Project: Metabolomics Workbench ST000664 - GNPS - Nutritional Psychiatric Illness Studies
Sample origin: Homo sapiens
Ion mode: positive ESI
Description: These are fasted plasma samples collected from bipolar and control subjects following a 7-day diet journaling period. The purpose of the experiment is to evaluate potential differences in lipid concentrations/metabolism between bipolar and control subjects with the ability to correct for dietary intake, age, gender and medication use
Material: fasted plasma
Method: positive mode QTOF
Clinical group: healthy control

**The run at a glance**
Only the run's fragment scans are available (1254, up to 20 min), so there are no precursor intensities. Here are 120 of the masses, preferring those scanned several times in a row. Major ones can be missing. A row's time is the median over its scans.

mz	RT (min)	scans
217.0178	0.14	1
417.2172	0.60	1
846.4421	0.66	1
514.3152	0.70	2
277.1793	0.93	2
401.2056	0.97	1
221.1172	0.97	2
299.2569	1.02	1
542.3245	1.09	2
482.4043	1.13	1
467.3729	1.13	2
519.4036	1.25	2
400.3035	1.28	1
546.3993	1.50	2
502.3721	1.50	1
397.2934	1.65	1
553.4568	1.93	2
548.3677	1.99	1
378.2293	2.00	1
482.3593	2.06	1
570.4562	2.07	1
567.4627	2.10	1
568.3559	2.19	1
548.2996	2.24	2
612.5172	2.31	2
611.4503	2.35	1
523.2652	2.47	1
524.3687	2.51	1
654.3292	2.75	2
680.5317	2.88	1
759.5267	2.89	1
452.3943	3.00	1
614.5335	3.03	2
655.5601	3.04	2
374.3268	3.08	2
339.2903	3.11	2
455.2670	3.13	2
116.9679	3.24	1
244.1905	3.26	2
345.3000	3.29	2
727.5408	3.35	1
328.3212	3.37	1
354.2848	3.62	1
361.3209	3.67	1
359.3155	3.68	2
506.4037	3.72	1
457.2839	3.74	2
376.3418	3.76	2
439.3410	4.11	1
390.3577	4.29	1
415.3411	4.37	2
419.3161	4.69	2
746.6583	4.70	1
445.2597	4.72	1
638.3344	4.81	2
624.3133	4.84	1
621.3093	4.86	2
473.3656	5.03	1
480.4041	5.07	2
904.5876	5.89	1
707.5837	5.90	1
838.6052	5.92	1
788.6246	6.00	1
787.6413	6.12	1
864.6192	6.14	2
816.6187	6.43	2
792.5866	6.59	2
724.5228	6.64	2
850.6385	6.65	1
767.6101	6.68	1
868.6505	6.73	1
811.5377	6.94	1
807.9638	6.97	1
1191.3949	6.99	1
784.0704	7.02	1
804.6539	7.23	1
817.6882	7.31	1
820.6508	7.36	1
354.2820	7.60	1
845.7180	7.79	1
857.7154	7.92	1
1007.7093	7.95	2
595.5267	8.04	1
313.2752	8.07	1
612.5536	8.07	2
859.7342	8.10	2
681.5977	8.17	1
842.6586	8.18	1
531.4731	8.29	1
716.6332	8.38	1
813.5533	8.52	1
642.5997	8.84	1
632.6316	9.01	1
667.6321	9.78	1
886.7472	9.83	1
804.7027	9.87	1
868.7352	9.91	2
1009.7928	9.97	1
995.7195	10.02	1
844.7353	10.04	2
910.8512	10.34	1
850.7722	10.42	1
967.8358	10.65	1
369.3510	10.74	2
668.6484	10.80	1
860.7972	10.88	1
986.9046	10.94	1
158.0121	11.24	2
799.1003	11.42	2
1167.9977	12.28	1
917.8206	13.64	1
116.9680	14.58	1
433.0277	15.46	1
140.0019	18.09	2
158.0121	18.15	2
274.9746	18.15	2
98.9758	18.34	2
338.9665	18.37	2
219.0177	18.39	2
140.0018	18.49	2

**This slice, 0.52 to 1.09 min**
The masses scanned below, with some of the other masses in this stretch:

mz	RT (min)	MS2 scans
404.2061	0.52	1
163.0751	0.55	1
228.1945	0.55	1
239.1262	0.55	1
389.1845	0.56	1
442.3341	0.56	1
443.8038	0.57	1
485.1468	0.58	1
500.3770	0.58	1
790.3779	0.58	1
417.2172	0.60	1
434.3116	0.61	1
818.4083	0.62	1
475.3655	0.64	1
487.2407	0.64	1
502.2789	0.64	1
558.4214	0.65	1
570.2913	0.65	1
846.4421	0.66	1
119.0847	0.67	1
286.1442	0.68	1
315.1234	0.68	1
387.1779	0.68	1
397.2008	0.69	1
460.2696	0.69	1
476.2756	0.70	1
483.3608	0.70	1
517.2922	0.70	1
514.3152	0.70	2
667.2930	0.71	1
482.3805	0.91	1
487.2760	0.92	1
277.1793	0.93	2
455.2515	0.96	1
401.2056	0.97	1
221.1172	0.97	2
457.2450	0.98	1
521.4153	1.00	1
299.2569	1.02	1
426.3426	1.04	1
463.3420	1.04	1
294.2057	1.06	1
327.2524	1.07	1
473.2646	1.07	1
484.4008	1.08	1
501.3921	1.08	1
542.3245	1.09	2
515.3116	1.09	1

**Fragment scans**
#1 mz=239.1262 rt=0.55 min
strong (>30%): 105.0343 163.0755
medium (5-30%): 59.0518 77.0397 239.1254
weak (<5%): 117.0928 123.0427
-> C13H19O4+; most likely C13H18O4 as [M+H]+. No structure assigned. Estimated probability 0.97.
Peak assignments:
- 77.0397 C6H5+ (loss of C7H14O4)
- 105.0343 C7H5O+ (loss of C6H14O3)
- 163.0755 C10H11O2+ (loss of C3H8O2)
- 239.1254 precursor

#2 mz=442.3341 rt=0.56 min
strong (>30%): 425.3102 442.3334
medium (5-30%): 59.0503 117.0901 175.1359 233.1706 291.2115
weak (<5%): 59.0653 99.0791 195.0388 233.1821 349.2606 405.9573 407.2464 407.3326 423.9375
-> Losses from the precursor: NH3 to 425.3102. Small ions: 59.0503 C3H7O+.

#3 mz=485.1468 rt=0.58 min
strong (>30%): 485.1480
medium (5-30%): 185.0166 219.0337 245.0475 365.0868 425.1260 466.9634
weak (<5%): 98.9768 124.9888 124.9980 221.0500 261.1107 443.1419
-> Losses from the precursor: C2H4O2 to 425.1260. Tentative formulas, best first: C23H25N4O6S+, score 0.19.

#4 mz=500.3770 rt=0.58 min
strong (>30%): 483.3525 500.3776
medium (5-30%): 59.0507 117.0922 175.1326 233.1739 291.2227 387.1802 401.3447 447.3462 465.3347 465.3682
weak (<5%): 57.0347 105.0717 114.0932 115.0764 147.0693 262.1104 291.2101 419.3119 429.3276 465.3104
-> [M+NH4]+ of C24H50O9; a weak lead is PPG (8), CC(O)COC(C)COC(C)COC(C)COC(C)COC(C)COC(C)COC(C)CO or something close to it. Estimated probability 0.60. Likely class: Organooxygen compounds. A better scan would help confirm this.
Peak assignments:
- 117.0922 C6H13O2+
- 175.1326 C9H19O3+
- 233.1739 C12H25O4+
- 483.3525 C24H51O9+ (loss of NH3)
- 500.3776 precursor
Possible structures for C24H50O9 [M+NH4]+ (probability):
- 0.23 PPG (8), CC(O)COC(C)COC(C)COC(C)COC(C)COC(C)COC(C)COC(C)CO
- 0.77 something else

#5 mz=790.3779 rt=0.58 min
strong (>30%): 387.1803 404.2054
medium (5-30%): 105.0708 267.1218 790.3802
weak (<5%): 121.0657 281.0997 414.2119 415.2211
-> Ion formula probably C44H56NO12+. This ion alone may not settle the call. Estimated probability 0.71.
Peak assignments:
- 105.0708 C8H9+
- 267.1218 C14H19O5+
- 387.1803 C22H27O6+
- 404.2054 C22H30NO6+
- 414.2119 C20H32NO8+
- 790.3802 precursor

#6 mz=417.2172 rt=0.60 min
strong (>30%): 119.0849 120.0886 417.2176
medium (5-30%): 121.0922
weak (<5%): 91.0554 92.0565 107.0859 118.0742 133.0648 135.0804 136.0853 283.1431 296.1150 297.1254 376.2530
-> Tentative formulas, best first: C26H29N2O3+, score 0.23.

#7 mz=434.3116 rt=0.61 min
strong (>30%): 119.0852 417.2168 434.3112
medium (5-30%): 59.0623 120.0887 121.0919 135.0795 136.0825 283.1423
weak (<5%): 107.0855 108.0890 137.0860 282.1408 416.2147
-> Ion formula probably C23H40N5O3+. This ion alone may not settle the call.

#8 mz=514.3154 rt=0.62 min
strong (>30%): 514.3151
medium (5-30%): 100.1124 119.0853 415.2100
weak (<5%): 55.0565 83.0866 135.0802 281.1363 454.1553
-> Tentative formulas, best first: C30H44NO6+, score 0.54. Assuming C30H44NO6+: fragments: 415.2100 C24H31O6+, 135.0802 C9H11O+, 119.0853 C9H11+, 100.1124 C6H14N+, 83.0866 C6H11+.

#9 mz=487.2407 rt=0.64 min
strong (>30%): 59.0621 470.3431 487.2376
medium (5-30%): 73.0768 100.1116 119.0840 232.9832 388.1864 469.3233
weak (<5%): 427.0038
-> Small ions: 100.1116 C6H14N+, 73.0768 C3H9N2+.

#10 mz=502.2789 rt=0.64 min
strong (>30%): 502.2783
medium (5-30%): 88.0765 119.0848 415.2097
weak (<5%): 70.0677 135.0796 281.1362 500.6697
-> Small ions: 88.0765 C4H10NO+. Tentative formulas, best first: C28H40NO7+, score 0.47.

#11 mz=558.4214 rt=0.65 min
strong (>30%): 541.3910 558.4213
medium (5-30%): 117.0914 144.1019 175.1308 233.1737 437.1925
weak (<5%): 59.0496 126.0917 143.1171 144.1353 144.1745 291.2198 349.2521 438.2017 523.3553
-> Ion formula C27H60NO10+; adduct and structure open. A better scan would help confirm this.

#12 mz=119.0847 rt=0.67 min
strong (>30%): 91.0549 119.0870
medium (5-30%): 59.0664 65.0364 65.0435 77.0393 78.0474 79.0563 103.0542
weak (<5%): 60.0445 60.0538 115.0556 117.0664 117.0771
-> Ion formula C9H11+; adduct and structure open. Estimated probability 1.00.
Peak assignments:
- 77.0393 C6H5+ (loss of C3H6)
- 78.0474 C6H6+•
- 91.0549 C7H7+ (loss of C2H4)
- 103.0542 C8H7+ (loss of CH4)
- 119.0870 precursor

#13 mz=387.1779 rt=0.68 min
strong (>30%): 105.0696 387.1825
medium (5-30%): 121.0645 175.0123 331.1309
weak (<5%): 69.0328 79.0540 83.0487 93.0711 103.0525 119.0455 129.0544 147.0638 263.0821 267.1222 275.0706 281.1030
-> Tentatively Cc1ccc(C2OC3COC(c4ccc(C)cc4)OC3C(C(O)CO)O2)cc1 (C22H26O6, [M+H]+). Estimated probability 0.51.
Peak assignments:
- 105.0696 C8H9+
- 121.0645 C8H9O+
- 129.0544 C6H9O3+
- 267.1222 C14H19O5+ (loss of C8H8O)
- 387.1825 precursor
Possible structures for C22H26O6 [M+H]+ (probability):
- 0.51 Cc1ccc(C2OC3COC(c4ccc(C)cc4)OC3C(C(O)CO)O2)cc1
- 0.05 Cc1ccc(C2OCC(C(O)C(O)C3COC(c4ccc(C)cc4)O3)O2)cc1
- 0.44 something else

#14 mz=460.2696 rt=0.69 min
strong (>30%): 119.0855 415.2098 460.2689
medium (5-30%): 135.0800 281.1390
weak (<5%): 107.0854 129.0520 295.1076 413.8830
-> Ion formula probably C26H38NO6+. Estimated probability 0.59.
Peak assignments:
- 119.0855 C9H11+
- 135.0800 C9H11O+
- 281.1390 C15H21O5+ (loss of C11H17NO)
- 415.2098 C24H31O6+ (loss of C2H7N)
- 460.2689 precursor

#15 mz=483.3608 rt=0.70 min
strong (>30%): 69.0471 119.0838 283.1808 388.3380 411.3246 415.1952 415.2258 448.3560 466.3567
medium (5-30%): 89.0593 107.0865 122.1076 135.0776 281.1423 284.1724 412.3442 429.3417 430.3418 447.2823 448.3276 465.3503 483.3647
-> Losses from the precursor: H2O + NH3 to 448.3276. Small ions: 107.0865 C8H11+, 89.0593 C4H9O2+.

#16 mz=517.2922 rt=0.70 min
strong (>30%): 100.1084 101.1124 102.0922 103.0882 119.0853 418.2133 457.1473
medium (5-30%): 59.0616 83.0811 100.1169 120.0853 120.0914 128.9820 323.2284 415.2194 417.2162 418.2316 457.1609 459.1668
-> Small ions: 119.0853 C9H11+, 102.0922 C5H12NO+, 59.0616 C2H7N2+.

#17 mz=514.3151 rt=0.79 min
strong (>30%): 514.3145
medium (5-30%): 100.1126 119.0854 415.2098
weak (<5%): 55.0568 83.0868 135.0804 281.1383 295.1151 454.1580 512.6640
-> Small ions: 119.0854 C9H11+, 100.1126 C6H14N+, 83.0868 C6H11+. Tentative formulas, best first: C30H44NO6+, score 0.46.

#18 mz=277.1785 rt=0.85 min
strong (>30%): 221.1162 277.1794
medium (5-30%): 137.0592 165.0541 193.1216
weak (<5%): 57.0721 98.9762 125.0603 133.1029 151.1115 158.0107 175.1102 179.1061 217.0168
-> Ion formula probably C17H25O3+. Estimated probability 0.80.
Peak assignments:
- 137.0592 C8H9O2+ (loss of C9H16O)
- 165.0541 C9H9O3+ (loss of C8H16)
- 193.1216 C12H17O2+ (loss of C5H8O)
- 221.1162 C13H17O3+ (loss of C4H8)
- 277.1794 precursor

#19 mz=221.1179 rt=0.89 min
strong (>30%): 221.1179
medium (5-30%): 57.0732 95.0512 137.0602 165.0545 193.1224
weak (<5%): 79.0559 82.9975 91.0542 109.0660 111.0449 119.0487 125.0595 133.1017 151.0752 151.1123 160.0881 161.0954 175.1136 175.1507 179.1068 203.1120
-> Ion formula C13H17O3+; adduct and structure open. Estimated probability 1.00.
Peak assignments:
- 91.0542 C7H7+ (loss of C6H10O3)
- 109.0660 C7H9O+ (loss of C6H8O2)
- 111.0449 C6H7O2+ (loss of C7H10O)
- 119.0487 C8H7O+ (loss of C5H10O2)
- 125.0595 C7H9O2+ (loss of C6H8O)
- 133.1017 C10H13+ (loss of C3H4O3)
- 137.0602 C8H9O2+ (loss of C5H8O)
- 151.0752 C9H11O2+ (loss of C4H6O)
- 151.1123 C10H15O+ (loss of C3H2O2)
- 161.0954 C11H13O+ (loss of C2H4O2)
- 165.0545 C9H9O3+ (loss of C4H8)
- 179.1068 C11H15O2+ (loss of C2H2O)
- 193.1224 C12H17O2+ (loss of CO)
- 221.1179 precursor

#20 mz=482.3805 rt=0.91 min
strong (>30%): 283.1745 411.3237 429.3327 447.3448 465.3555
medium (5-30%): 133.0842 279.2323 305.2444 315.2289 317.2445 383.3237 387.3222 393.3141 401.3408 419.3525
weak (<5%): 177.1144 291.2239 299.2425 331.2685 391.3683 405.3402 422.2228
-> C28H52NO5+; most likely C28H48O5 as [M+NH4]+. No structure assigned. Estimated probability 0.83.
Peak assignments:
- 279.2323 C18H31O2+
- 393.3141 C28H41O+
- 401.3408 C27H45O2+
- 411.3237 C28H43O2+
- 419.3525 C27H47O3+ (loss of CH5NO2)
- 447.3448 C28H47O4+ (loss of H2O + NH3)
- 465.3555 C28H49O5+ (loss of NH3)

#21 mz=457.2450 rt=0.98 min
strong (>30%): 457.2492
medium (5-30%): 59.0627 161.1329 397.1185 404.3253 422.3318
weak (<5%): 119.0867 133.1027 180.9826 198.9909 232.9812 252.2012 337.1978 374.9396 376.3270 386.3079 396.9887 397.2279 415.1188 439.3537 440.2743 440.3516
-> Small ions: 161.1329 C12H17+, 119.0867 C9H11+.

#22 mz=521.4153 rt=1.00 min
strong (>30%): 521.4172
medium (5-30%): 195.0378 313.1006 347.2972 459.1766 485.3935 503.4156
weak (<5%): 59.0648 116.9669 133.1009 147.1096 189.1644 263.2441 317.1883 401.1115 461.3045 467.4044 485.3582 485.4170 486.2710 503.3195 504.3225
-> Small ions: 133.1009 C10H13+.

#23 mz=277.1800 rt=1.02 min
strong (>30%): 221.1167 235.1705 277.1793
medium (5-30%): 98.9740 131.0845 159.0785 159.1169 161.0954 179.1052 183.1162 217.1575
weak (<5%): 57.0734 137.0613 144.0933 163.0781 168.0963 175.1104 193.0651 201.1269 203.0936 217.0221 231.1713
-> C17H25O3+; most likely C17H24O3 as [M+H]+. No structure assigned. A better scan would help confirm this. Estimated probability 0.72.
Peak assignments:
- 159.1169 C12H15+ (loss of C5H10O3)
- 161.0954 C11H13O+ (loss of C6H12O2)
- 183.1162 C14H15+
- 201.1269 C14H17O+ (loss of C3H8O2)
- 217.1575 C15H21O+ (loss of C2H4O2)
- 221.1167 C13H17O3+ (loss of C4H8)
- 235.1705 C15H23O2+ (loss of C2H2O)
- 277.1793 precursor
Possible structures for C17H24O3 [M+H]+ (probability):
- 0.12 (2,6-ditert-butyl-4-formylphenyl) acetate, CC(=O)Oc1c(C(C)(C)C)cc(C=O)cc1C(C)(C)C
- 0.03 CCCCC(=O)c1c(O)cc(O)c(CC=C(C)C)c1C
- 0.03 (2,4-ditert-butyl-6-formylphenyl) acetate, CC(=O)Oc1c(C=O)cc(C(C)(C)C)cc1C(C)(C)C
- 0.82 something else

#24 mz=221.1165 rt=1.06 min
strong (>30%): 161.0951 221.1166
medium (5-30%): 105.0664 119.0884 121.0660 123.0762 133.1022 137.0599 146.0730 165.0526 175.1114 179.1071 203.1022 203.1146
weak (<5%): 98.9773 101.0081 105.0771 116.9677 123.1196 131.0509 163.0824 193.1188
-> Ion formula C13H17O3+; adduct and structure open. A better scan would help confirm this.

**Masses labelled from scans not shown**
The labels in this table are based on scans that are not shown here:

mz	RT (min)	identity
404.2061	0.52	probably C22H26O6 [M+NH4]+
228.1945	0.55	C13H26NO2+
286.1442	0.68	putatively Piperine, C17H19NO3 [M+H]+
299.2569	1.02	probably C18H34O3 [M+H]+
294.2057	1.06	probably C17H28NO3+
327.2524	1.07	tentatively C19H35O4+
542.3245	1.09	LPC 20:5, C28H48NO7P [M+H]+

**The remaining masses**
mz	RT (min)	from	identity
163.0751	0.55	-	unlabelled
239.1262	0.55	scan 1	probably C13H18O4 [M+H]+
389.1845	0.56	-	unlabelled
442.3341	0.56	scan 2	unlabelled
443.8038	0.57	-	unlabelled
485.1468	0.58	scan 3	unlabelled
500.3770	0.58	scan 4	tentatively PPG (8) or an isomer, C24H50O9 [M+NH4]+, usually a lab contaminant
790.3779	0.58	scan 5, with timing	probably [2M+NH4]+ of the molecule that gives 404.2061 (C22H26O6)
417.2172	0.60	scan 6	unlabelled
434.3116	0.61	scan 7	tentatively C23H40N5O3+
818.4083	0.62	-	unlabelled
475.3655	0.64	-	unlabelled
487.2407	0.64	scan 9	unlabelled
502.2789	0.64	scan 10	unlabelled
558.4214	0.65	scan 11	probably C27H60NO10+
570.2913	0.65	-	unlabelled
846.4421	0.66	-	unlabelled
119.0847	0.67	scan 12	C9H11+
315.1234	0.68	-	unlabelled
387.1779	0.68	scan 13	tentatively Cc1ccc(C2OC3COC(c4ccc(C)cc4)OC3C(C(O)CO)O2)cc1, C22H26O6 [M+H]+
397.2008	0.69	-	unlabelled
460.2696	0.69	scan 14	tentatively C26H38NO6+
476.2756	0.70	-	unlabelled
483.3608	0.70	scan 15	unlabelled
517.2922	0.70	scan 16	unlabelled
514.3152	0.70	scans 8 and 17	unlabelled
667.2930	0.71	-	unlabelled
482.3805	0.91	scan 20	probably C28H48O5 [M+NH4]+
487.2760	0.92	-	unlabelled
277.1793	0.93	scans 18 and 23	probably C17H24O3 [M+H]+
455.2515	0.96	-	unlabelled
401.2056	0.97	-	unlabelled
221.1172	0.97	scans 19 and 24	C13H17O3+
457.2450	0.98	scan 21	unlabelled
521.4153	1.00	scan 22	unlabelled
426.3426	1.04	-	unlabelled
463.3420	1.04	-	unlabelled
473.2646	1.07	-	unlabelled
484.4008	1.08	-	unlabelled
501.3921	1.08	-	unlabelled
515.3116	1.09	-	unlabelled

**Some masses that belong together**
- At 0.52 min, 2 masses probably come from one molecule, C22H26O6: 404.2061 [M+NH4]+ and 790.3779 [2M+NH4]+.